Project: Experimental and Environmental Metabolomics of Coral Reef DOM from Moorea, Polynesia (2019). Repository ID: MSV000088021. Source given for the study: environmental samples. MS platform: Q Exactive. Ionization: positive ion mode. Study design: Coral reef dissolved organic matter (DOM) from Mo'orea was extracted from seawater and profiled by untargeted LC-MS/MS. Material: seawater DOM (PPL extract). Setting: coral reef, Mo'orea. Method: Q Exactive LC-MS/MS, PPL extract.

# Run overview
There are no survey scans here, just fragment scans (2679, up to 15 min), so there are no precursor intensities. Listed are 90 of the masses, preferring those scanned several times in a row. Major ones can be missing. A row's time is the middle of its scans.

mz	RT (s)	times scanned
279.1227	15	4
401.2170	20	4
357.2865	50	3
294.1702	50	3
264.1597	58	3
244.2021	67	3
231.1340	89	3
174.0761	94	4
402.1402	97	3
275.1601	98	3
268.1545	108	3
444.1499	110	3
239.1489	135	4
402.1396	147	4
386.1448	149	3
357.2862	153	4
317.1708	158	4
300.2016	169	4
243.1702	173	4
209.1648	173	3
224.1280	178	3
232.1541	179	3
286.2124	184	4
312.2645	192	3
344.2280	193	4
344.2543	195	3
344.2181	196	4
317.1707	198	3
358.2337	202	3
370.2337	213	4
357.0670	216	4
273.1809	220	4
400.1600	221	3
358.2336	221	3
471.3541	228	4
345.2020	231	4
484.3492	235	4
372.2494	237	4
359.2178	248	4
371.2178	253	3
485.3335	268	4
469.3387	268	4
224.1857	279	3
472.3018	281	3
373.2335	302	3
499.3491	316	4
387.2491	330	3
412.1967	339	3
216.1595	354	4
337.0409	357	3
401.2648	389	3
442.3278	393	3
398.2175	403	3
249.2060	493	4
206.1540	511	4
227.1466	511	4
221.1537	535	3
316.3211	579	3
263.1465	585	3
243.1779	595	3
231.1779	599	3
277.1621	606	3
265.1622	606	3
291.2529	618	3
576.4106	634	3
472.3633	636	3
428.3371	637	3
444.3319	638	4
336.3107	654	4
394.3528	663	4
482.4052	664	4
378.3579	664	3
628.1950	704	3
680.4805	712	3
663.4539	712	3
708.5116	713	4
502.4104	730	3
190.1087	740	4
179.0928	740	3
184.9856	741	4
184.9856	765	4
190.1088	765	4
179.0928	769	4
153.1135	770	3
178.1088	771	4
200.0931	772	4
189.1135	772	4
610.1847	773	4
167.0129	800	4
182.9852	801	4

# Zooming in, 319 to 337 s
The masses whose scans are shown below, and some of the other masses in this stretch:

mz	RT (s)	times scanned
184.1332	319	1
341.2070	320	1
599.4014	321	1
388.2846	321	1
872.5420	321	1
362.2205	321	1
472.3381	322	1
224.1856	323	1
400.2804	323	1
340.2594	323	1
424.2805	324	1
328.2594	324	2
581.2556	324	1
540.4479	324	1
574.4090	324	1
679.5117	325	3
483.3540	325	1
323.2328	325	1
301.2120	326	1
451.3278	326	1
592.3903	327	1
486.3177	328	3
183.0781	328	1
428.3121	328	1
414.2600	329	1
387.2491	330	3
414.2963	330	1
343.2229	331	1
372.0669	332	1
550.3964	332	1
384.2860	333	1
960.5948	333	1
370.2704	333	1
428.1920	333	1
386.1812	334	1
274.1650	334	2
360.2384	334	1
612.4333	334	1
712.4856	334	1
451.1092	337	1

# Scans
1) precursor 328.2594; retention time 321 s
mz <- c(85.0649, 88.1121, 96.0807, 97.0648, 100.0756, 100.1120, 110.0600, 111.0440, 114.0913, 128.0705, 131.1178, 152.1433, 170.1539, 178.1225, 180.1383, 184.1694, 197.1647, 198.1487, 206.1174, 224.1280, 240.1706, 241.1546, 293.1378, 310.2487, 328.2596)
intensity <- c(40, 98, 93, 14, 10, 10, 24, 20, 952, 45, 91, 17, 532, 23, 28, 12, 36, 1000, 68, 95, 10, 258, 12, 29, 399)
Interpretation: C17H34N3O3+; most likely C17H33N3O3 as [M+H]+. No structure assigned. Estimated probability 0.94.
Assigned peaks:
85.0649 C5H9O+
88.1121 C5H14N+
96.0807 C6H10N+
114.0913 C6H12NO+
128.0705 C6H10NO2+
131.1178 C6H15N2O+ (C11H19NO2 lost)
170.1539 C10H20NO+ (C7H14N2O2 lost)
198.1487 C11H20NO2+ (C6H14N2O lost)
241.1546 C12H21N2O3+ (C5H13N lost)
328.2596 C17H34N3O3+ (precursor)

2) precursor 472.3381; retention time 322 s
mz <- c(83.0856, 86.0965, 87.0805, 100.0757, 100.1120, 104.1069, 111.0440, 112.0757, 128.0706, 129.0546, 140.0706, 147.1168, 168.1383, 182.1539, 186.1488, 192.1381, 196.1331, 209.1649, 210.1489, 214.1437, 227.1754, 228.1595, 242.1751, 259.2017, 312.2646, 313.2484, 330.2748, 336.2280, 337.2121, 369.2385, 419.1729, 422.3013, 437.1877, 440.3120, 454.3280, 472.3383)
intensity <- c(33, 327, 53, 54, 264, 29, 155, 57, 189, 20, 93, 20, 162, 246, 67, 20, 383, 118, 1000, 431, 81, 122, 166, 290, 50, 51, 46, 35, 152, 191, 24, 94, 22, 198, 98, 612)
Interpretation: C24H46N3O6+; most likely C24H45N3O6 as [M+H]+. No structure assigned. Estimated probability 0.97.
Assigned peaks:
86.0965 C5H12N+
87.0805 C5H11O+
100.0757 C5H10NO+
100.1120 C6H14N+
111.0440 C6H7O2+
112.0757 C6H10NO+
128.0706 C6H10NO2+
140.0706 C7H10NO2+
168.1383 C10H18NO+
182.1539 C11H20NO+
186.1488 C10H20NO2+
196.1331 C11H18NO2+
209.1649 C12H21N2O+
210.1489 C12H20NO2+
214.1437 C11H20NO3+
227.1754 C12H23N2O2+
228.1595 C12H22NO3+
242.1751 C13H24NO3+
259.2017 C13H27N2O3+
312.2646 C17H34N3O2+ (C7H12O4 lost)
313.2484 C17H33N2O3+ (C7H13NO3 lost)
330.2748 C17H36N3O3+ (C7H10O3 lost)
369.2385 C19H33N2O5+ (C5H13NO lost)
422.3013 C23H40N3O4+
440.3120 C23H42N3O5+ (CH4O lost)
454.3280 C24H44N3O5+ (H2O lost)
472.3383 C24H46N3O6+ (precursor)

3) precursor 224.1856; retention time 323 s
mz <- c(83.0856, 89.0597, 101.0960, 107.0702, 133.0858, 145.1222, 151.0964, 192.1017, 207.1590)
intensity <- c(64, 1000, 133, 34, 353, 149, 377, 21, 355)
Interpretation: Best structure, with high confidence: Triethylene glycol monobutyl ether, CCCCOCCOCCOCCO (C10H22O4, [M+NH4]+). Estimated probability 0.96. Likely class: Organooxygen compounds.
Structure candidates for C10H22O4 [M+NH4]+, most likely first:
Triethylene glycol monobutyl ether, CCCCOCCOCCOCCO: 0.96
other: 0.04
Assigned peaks:
83.0856 C6H11+
89.0597 C4H9O2+ (piece *CCOCCO)
101.0960 C6H13O+ (piece *CCOCCCC)
145.1222 C8H17O2+ (piece *CCOCCOCCCC)
151.0964 C6H15O4+ (piece *OCCOCCOCCO)
207.1590 C10H23O4+ (NH3 lost)

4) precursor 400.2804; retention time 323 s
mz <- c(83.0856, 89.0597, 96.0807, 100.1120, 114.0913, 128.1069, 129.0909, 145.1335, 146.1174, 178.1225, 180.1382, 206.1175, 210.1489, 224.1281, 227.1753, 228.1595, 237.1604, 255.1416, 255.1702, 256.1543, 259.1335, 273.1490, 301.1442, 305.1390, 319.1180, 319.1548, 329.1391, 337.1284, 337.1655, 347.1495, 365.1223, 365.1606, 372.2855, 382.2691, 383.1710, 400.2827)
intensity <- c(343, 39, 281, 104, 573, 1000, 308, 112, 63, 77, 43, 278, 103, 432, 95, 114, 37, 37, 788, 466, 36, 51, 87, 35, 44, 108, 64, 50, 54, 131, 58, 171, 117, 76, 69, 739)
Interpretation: C20H38N3O5+; most likely C20H37N3O5 as [M+H]+. No structure assigned. Estimated probability 0.98.
Assigned peaks:
83.0856 C6H11+
96.0807 C6H10N+
100.1120 C6H14N+
114.0913 C6H12NO+
128.1069 C7H14NO+
129.0909 C7H13O2+
145.1335 C7H17N2O+
146.1174 C7H16NO2+
178.1225 C11H16NO+
180.1382 C11H18NO+
206.1175 C12H16NO2+
210.1489 C12H20NO2+ (C8H18N2O3 lost)
224.1281 C12H18NO3+ (C8H20N2O2 lost)
227.1753 C12H23N2O2+ (C8H15NO3 lost)
228.1595 C12H22NO3+ (C8H16N2O2 lost)
255.1702 C13H23N2O3+ (C7H15NO2 lost)
256.1543 C13H22NO4+ (C7H16N2O lost)
372.2855 C19H38N3O4+ (CO lost)
382.2691 C20H36N3O4+ (H2O lost)
400.2827 C20H38N3O5+ (precursor)

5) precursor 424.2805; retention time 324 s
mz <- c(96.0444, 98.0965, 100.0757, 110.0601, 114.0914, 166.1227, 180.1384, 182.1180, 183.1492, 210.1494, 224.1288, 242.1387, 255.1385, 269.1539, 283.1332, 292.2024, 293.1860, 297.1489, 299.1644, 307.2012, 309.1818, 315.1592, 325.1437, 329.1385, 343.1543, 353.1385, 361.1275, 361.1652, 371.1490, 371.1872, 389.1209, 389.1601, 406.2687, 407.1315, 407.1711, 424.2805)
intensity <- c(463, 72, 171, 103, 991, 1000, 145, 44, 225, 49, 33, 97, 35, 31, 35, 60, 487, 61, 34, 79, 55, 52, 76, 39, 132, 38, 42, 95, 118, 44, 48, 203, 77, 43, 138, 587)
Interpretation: The ion is C22H38N3O5+. Estimated probability 0.97.
Assigned peaks:
96.0444 C5H6NO+
98.0965 C6H12N+
100.0757 C5H10NO+
110.0601 C6H8NO+
114.0914 C6H12NO+
166.1227 C10H16NO+
180.1384 C11H18NO+
182.1180 C10H16NO2+
183.1492 C10H19N2O+
210.1494 C12H20NO2+
242.1387 C12H20NO4+ (C10H18N2O lost)
292.2024 C16H26N3O2+ (C6H12O3 lost)
293.1860 C16H25N2O3+ (C6H13NO2 lost)
307.2012 C17H27N2O3+ (C5H11NO2 lost)
309.1818 C16H25N2O4+ (C6H13NO lost)
424.2805 C22H38N3O5+ (precursor)

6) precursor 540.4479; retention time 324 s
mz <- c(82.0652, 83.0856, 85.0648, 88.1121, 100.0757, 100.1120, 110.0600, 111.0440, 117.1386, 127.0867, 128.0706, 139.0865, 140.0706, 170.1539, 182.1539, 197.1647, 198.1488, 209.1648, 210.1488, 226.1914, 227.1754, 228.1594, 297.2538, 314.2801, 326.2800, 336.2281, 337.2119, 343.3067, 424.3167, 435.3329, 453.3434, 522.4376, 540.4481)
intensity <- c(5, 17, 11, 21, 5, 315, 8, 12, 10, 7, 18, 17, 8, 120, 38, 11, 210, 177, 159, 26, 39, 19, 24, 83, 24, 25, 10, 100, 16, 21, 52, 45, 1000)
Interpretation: C29H58N5O4+; most likely C29H57N5O4 as [M+H]+. No structure assigned. Estimated probability 0.95.
Assigned peaks:
83.0856 C6H11+
88.1121 C5H14N+
100.1120 C6H14N+
128.0706 C6H10NO2+
139.0865 C7H11N2O+
170.1539 C10H20NO+
182.1539 C11H20NO+
198.1488 C11H20NO2+
209.1648 C12H21N2O+
210.1488 C12H20NO2+
226.1914 C12H24N3O+
227.1754 C12H23N2O2+
228.1594 C12H22NO3+
297.2538 C17H33N2O2+
314.2801 C17H36N3O2+
326.2800 C18H36N3O2+
343.3067 C18H39N4O2+ (C11H19NO2 lost)
424.3167 C23H42N3O4+ (C6H16N2 lost)
453.3434 C24H45N4O4+ (C5H13N lost)
522.4376 C29H56N5O3+ (H2O lost)
540.4481 C29H58N5O4+ (precursor)

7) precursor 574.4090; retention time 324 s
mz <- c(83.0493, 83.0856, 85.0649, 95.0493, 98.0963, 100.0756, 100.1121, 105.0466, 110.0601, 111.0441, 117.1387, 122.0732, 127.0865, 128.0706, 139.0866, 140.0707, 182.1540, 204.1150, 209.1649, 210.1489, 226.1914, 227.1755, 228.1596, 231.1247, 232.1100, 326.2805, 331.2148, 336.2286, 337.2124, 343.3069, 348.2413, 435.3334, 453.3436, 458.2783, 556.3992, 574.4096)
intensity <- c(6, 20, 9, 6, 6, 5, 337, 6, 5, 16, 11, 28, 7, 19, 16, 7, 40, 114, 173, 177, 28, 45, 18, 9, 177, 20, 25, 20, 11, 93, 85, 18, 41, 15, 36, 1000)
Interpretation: Mass differences fit H2O to 556.3992. Low-mass fragments fit 128.0706 C6H10NO2+, 100.1121 C6H14N+, 83.0856 C6H11+. No formula scored well. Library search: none.

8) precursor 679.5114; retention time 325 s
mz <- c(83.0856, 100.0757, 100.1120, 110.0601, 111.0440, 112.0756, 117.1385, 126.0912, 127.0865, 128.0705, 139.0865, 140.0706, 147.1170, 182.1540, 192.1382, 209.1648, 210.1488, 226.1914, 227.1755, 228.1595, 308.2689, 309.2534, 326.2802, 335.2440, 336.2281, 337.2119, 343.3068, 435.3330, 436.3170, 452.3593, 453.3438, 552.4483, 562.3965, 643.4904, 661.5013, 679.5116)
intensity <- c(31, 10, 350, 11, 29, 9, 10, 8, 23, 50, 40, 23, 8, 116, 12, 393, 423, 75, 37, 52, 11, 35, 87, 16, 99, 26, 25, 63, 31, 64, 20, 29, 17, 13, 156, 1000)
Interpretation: [M+H]+ of C36H66N6O6; a weak lead is O=C1CCCCC(=O)NCCCCCCNC(=O)CCCCC(=O)NCCCCCCNC(=O)CCCCC(=O)NCCCCCCN1 or something close to it. Estimated probability 0.51. Likely class: Lactams.
Structure candidates for C36H66N6O6 [M+H]+, most likely first:
O=C1CCCCC(=O)NCCCCCCNC(=O)CCCCC(=O)NCCCCCCNC(=O)CCCCC(=O)NCCCCCCN1: 0.35
other: 0.65
Assigned peaks:
83.0856 C6H11+
100.1120 C6H14N+
111.0440 C6H7O2+
127.0865 C6H11N2O+
128.0705 C6H10NO2+
139.0865 C7H11N2O+
140.0706 C7H10NO2+
182.1540 C11H20NO+
209.1648 C12H21N2O+
210.1488 C12H20NO2+
226.1914 C12H24N3O+
227.1755 C12H23N2O2+
228.1595 C12H22NO3+
309.2534 C18H33N2O2+
326.2802 C18H36N3O2+
336.2281 C18H30N3O3+
337.2119 C18H29N2O4+
343.3068 C18H39N4O2+
435.3330 C24H43N4O3+
436.3170 C24H42N3O4+
452.3593 C24H46N5O3+
453.3438 C24H45N4O4+
552.4483 C30H58N5O4+ (C6H9NO2 lost)
562.3965 C30H52N5O5+ (C6H15NO lost)
661.5013 C36H65N6O5+ (H2O lost)
679.5116 C36H67N6O6+ (precursor)

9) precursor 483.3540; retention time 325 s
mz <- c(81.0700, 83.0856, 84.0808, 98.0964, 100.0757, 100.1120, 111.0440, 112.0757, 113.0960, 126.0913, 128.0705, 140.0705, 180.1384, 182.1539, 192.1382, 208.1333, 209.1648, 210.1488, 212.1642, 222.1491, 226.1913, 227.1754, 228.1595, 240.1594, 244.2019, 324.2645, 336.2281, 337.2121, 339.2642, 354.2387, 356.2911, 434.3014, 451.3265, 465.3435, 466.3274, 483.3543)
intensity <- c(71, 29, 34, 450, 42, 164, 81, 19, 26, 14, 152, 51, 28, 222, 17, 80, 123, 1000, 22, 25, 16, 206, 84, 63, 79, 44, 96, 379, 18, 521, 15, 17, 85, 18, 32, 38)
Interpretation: C25H47N4O5+; most likely C25H46N4O5 as [M+H]+. No structure assigned. Estimated probability 0.88.
Assigned peaks:
81.0700 C6H9+
98.0964 C6H12N+
100.0757 C5H10NO+
100.1120 C6H14N+
111.0440 C6H7O2+
128.0705 C6H10NO2+
140.0705 C7H10NO2+
182.1539 C11H20NO+
208.1333 C12H18NO2+
209.1648 C12H21N2O+
210.1488 C12H20NO2+
227.1754 C12H23N2O2+
228.1595 C12H22NO3+
240.1594 C13H22NO3+
244.2019 C12H26N3O2+
324.2645 C18H34N3O2+ (C7H13NO3 lost)
336.2281 C18H30N3O3+ (C7H17NO2 lost)
337.2121 C18H29N2O4+ (C7H18N2O lost)
354.2387 C18H32N3O4+ (C7H15NO lost)
483.3543 C25H47N4O5+ (precursor)

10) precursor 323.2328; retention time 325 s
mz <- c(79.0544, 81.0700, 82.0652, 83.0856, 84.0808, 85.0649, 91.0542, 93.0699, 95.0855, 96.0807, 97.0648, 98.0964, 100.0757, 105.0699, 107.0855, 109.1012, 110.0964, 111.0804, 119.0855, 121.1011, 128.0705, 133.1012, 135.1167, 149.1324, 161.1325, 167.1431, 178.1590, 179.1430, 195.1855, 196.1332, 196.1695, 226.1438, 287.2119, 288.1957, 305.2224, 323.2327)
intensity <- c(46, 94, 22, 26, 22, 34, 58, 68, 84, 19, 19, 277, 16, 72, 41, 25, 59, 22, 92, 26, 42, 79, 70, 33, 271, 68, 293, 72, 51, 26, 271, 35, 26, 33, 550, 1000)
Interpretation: C18H31N2O3+; most likely C18H30N2O3 as [M+H]+. No structure assigned. Estimated probability 0.80.
Assigned peaks:
79.0544 C6H7+
81.0700 C6H9+
82.0652 C5H8N+
83.0856 C6H11+
85.0649 C5H9O+
91.0542 C7H7+
93.0699 C7H9+
95.0855 C7H11+
98.0964 C6H12N+
105.0699 C8H9+
107.0855 C8H11+
109.1012 C8H13+
110.0964 C7H12N+
111.0804 C7H11O+
119.0855 C9H11+
121.1011 C9H13+
128.0705 C6H10NO2+ (C12H21NO lost)
133.1012 C10H13+ (C8H18N2O3 lost)
135.1167 C10H15+ (C8H16N2O3 lost)
149.1324 C11H17+ (C7H14N2O3 lost)
161.1325 C12H17+ (C6H14N2O3 lost)
167.1431 C11H19O+ (C7H12N2O2 lost)
178.1590 C12H20N+ (C6H11NO3 lost)
179.1430 C12H19O+ (C6H12N2O2 lost)
195.1855 C12H23N2+ (C6H8O3 lost)
196.1332 C11H18NO2+ (C7H13NO lost)
196.1695 C12H22NO+ (C6H9NO2 lost)
226.1438 C12H20NO3+ (C6H11N lost)
287.2119 C18H27N2O+ (2 H2O lost)
288.1957 C18H26NO2+ (H2O + NH3 lost)
305.2224 C18H29N2O2+ (H2O lost)
323.2327 C18H31N2O3+ (precursor)

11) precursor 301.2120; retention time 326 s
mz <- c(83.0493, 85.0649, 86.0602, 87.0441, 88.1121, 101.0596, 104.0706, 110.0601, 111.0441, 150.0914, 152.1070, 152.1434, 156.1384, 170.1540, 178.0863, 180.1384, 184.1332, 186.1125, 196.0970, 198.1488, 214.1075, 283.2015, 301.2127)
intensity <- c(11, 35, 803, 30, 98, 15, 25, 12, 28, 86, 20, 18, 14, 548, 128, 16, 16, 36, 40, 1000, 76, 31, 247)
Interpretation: C15H29N2O4+; most likely C15H28N2O4 as [M+H]+. No structure assigned. Estimated probability 1.00. Likely class: Carboxylic acids and derivatives.
Structure candidates for C15H28N2O4 [M+H]+, most likely first:
CCCCCNC(=O)CCCCC(=O)NCCCC(=O)O (in silico): 0.13
other: 0.87
Assigned peaks:
86.0602 C4H8NO+
88.1121 C5H14N+
150.0914 C9H12NO+
170.1540 C10H20NO+ (C5H9NO3 lost)
198.1488 C11H20NO2+ (C4H9NO2 lost)
214.1075 C10H16NO4+ (C5H13N lost)
301.2127 C15H29N2O4+ (precursor)

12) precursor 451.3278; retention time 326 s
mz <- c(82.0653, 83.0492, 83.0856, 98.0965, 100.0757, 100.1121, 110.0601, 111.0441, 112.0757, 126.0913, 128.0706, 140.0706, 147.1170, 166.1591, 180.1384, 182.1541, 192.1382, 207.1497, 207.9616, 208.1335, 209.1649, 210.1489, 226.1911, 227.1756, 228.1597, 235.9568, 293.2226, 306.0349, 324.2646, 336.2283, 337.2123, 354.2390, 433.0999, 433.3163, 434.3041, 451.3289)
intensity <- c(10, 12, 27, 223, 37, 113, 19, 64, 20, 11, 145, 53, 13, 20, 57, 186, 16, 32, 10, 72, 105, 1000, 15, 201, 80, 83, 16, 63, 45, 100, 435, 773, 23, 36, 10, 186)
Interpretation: The ion is C24H43N4O4+. Estimated probability 0.98. Likely class: Lactams.
Assigned peaks:
98.0965 C6H12N+
100.1121 C6H14N+
111.0441 C6H7O2+
128.0706 C6H10NO2+
140.0706 C7H10NO2+
180.1384 C11H18NO+
182.1541 C11H20NO+
208.1335 C12H18NO2+
209.1649 C12H21N2O+
210.1489 C12H20NO2+
227.1756 C12H23N2O2+
228.1597 C12H22NO3+
324.2646 C18H34N3O2+ (C6H9NO2 lost)
336.2283 C18H30N3O3+ (C6H13NO lost)
337.2123 C18H29N2O4+ (C6H14N2 lost)
354.2390 C18H32N3O4+ (C6H11N lost)
451.3289 C24H43N4O4+ (precursor)

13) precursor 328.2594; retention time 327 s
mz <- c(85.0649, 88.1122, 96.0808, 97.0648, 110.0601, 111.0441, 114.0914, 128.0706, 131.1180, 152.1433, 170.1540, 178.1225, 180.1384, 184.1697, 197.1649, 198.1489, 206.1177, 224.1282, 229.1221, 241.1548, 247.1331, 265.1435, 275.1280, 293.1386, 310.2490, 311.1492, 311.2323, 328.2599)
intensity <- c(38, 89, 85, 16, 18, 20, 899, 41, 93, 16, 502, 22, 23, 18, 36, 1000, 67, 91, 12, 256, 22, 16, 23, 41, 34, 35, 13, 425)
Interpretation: C17H34N3O3+; most likely C17H33N3O3 as [M+H]+. No structure assigned. Estimated probability 0.94.
Assigned peaks:
88.1122 C5H14N+
96.0808 C6H10N+
114.0914 C6H12NO+
128.0706 C6H10NO2+
131.1180 C6H15N2O+ (C11H19NO2 lost)
170.1540 C10H20NO+ (C7H14N2O2 lost)
198.1489 C11H20NO2+ (C6H14N2O lost)
241.1548 C12H21N2O3+ (C5H13N lost)
328.2599 C17H34N3O3+ (precursor)

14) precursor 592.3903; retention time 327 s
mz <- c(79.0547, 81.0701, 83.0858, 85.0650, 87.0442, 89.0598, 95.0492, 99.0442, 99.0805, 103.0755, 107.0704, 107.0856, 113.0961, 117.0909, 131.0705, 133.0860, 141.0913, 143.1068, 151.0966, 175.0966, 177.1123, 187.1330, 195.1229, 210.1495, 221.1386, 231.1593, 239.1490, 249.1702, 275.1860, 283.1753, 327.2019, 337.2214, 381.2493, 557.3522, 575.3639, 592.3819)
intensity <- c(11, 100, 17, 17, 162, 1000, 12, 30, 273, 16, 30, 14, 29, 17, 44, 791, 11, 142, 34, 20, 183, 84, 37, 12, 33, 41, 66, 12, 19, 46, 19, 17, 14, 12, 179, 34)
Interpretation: C26H58NO13+; most likely C26H54O13 as [M+NH4]+. No structure assigned. Estimated probability 0.99. Likely class: Organooxygen compounds.
Assigned peaks:
81.0701 C6H9+
87.0442 C4H7O2+
89.0598 C4H9O2+
99.0805 C6H11O+
131.0705 C6H11O3+
133.0860 C6H13O3+
143.1068 C8H15O2+
177.1123 C8H17O4+
187.1330 C10H19O3+
231.1593 C12H23O4+
239.1490 C10H23O6+
283.1753 C12H27O7+
575.3639 C26H55O13+ (NH3 lost)

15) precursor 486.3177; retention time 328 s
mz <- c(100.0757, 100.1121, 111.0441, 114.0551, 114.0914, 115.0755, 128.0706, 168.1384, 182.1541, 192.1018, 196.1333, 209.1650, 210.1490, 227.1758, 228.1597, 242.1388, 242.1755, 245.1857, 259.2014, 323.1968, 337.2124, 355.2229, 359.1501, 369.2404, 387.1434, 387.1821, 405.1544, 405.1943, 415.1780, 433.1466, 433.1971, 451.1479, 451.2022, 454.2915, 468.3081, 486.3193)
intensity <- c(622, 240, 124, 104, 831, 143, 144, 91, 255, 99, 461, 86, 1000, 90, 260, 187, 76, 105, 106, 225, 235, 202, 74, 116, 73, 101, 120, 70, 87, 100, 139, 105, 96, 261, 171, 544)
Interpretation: [M+H]+ of C24H43N3O7; a weak lead is O=C(O)CCCCCNC(=O)CCCCCNC(=O)CCCCCNC(=O)CCCCC(=O)O or something close to it. Estimated probability 0.51.
Assigned peaks:
100.0757 C5H10NO+
100.1121 C6H14N+
111.0441 C6H7O2+
114.0551 C5H8NO2+
114.0914 C6H12NO+
115.0755 C6H11O2+
128.0706 C6H10NO2+
168.1384 C10H18NO+
182.1541 C11H20NO+
192.1018 C11H14NO2+
196.1333 C11H18NO2+
209.1650 C12H21N2O+
210.1490 C12H20NO2+
227.1758 C12H23N2O2+
228.1597 C12H22NO3+
242.1388 C12H20NO4+
242.1755 C13H24NO3+
245.1857 C12H25N2O3+
259.2014 C13H27N2O3+
323.1968 C17H27N2O4+ (C7H17NO3 lost)
337.2124 C18H29N2O4+ (C6H15NO3 lost)
355.2229 C18H31N2O5+ (C6H13NO2 lost)
369.2404 C22H31N3O2+•
454.2915 C23H40N3O6+ (CH4O lost)
468.3081 C24H42N3O6+ (H2O lost)
486.3193 C24H44N3O7+ (precursor)

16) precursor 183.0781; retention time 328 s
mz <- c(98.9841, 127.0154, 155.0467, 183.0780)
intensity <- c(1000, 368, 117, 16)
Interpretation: Best structure, with high confidence: Triethyl phosphate, CCOP(=O)(OCC)OCC (C6H15O4P, [M+H]+). Estimated probability 0.98. Likely class: Organic phosphoric acids and derivatives.
Structure candidates for C6H15O4P [M+H]+, most likely first:
Triethyl phosphate, CCOP(=O)(OCC)OCC: 0.98
other: 0.02
Assigned peaks:
98.9841 H4O4P+ (C6H12 lost)
127.0154 C2H8O4P+ (C4H8 lost)
155.0467 C4H12O4P+ (C2H4 lost)
183.0780 C6H16O4P+ (precursor)

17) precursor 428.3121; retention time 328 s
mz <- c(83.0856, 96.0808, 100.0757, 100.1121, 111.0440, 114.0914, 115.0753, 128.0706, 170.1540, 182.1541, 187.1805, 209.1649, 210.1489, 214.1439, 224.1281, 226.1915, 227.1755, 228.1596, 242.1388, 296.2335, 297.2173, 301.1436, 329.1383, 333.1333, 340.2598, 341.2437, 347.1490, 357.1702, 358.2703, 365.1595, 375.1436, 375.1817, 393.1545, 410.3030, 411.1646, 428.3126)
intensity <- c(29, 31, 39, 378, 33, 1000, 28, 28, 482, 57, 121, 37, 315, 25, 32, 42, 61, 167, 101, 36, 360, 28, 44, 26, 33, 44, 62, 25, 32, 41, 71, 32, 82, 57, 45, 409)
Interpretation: C22H42N3O5+; most likely C22H41N3O5 as [M+H]+. No structure assigned. Estimated probability 0.90.
Assigned peaks:
100.1121 C6H14N+
114.0914 C6H12NO+
170.1540 C10H20NO+
182.1541 C11H20NO+
187.1805 C10H23N2O+
210.1489 C12H20NO2+
226.1915 C12H24N3O+
227.1755 C12H23N2O2+
228.1596 C12H22NO3+
242.1388 C12H20NO4+ (C10H22N2O lost)
297.2173 C16H29N2O3+ (C6H13NO2 lost)
341.2437 C18H33N2O4+ (C4H9NO lost)
428.3126 C22H42N3O5+ (precursor)

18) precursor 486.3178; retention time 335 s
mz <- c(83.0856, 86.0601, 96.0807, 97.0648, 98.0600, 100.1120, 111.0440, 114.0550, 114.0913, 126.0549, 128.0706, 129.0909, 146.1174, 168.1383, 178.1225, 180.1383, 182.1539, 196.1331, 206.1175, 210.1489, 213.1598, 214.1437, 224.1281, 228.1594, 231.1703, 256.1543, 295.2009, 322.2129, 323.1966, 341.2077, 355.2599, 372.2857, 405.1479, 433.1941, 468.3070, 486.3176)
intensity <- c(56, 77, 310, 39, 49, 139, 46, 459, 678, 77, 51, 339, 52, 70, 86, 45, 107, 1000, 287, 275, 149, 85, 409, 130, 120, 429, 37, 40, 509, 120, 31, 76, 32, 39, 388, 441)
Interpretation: C24H44N3O7+; most likely C24H43N3O7 as [M+H]+. No structure assigned. Estimated probability 0.98.
Assigned peaks:
83.0856 C6H11+
86.0601 C4H8NO+
96.0807 C6H10N+
98.0600 C5H8NO+
100.1120 C6H14N+
111.0440 C6H7O2+
114.0550 C5H8NO2+
114.0913 C6H12NO+
126.0549 C6H8NO2+
128.0706 C6H10NO2+
129.0909 C7H13O2+
146.1174 C7H16NO2+
168.1383 C10H18NO+
178.1225 C11H16NO+
180.1383 C11H18NO+
182.1539 C11H20NO+
196.1331 C11H18NO2+
206.1175 C12H16NO2+
210.1489 C12H20NO2+
213.1598 C11H21N2O2+
214.1437 C11H20NO3+
224.1281 C12H18NO3+
228.1594 C12H22NO3+
231.1703 C11H23N2O3+
256.1543 C13H22NO4+
323.1966 C17H27N2O4+ (C7H17NO3 lost)
341.2077 C17H29N2O5+ (C7H15NO2 lost)
372.2857 C19H38N3O4+ (C5H6O3 lost)
468.3070 C24H42N3O6+ (H2O lost)
486.3176 C24H44N3O7+ (precursor)

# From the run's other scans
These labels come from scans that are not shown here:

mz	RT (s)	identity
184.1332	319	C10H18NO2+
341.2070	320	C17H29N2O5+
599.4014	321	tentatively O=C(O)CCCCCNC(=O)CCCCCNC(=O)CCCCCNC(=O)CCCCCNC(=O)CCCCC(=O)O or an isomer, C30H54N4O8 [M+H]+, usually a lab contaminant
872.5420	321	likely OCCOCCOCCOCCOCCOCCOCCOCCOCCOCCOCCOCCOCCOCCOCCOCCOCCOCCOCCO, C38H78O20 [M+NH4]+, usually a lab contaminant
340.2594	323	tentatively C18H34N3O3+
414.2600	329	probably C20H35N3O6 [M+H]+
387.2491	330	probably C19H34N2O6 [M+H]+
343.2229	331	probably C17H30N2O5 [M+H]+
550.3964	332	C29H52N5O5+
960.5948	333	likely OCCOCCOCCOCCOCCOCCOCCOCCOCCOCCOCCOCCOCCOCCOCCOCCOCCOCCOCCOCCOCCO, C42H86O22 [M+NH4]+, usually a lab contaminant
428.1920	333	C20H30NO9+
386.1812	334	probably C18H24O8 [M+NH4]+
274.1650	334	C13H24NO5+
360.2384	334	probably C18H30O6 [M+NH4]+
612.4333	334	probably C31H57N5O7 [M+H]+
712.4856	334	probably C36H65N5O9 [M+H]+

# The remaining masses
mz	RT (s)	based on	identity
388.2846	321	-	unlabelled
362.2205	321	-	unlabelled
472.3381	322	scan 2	probably C24H45N3O6 [M+H]+
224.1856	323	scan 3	Triethylene glycol monobutyl ether, C10H22O4 [M+NH4]+, usually a lab contaminant
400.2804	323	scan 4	probably C20H37N3O5 [M+H]+
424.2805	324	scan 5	C22H38N3O5+
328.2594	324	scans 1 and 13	probably C17H33N3O3 [M+H]+
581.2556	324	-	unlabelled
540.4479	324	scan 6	probably C29H57N5O4 [M+H]+
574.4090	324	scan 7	unlabelled
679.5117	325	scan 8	tentatively O=C1CCCCC(=O)NCCCCCCNC(=O)CCCCC(=O)NCCCCCCNC(=O)CCCCC(=O)NCCCCCCN1 or an isomer, C36H66N6O6 [M+H]+, usually a lab contaminant
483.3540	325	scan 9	probably C25H46N4O5 [M+H]+
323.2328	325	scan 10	probably C18H30N2O3 [M+H]+
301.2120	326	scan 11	probably C15H28N2O4 [M+H]+
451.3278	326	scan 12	C24H43N4O4+
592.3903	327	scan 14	probably C26H54O13 [M+NH4]+, in a PEG-type series, so probably a contaminant
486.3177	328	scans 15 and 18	tentatively O=C(O)CCCCCNC(=O)CCCCCNC(=O)CCCCCNC(=O)CCCCC(=O)O or an isomer, C24H43N3O7 [M+H]+, usually a lab contaminant
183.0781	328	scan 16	Triethyl phosphate, C6H15O4P [M+H]+, usually a lab contaminant
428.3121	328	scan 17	probably C22H41N3O5 [M+H]+
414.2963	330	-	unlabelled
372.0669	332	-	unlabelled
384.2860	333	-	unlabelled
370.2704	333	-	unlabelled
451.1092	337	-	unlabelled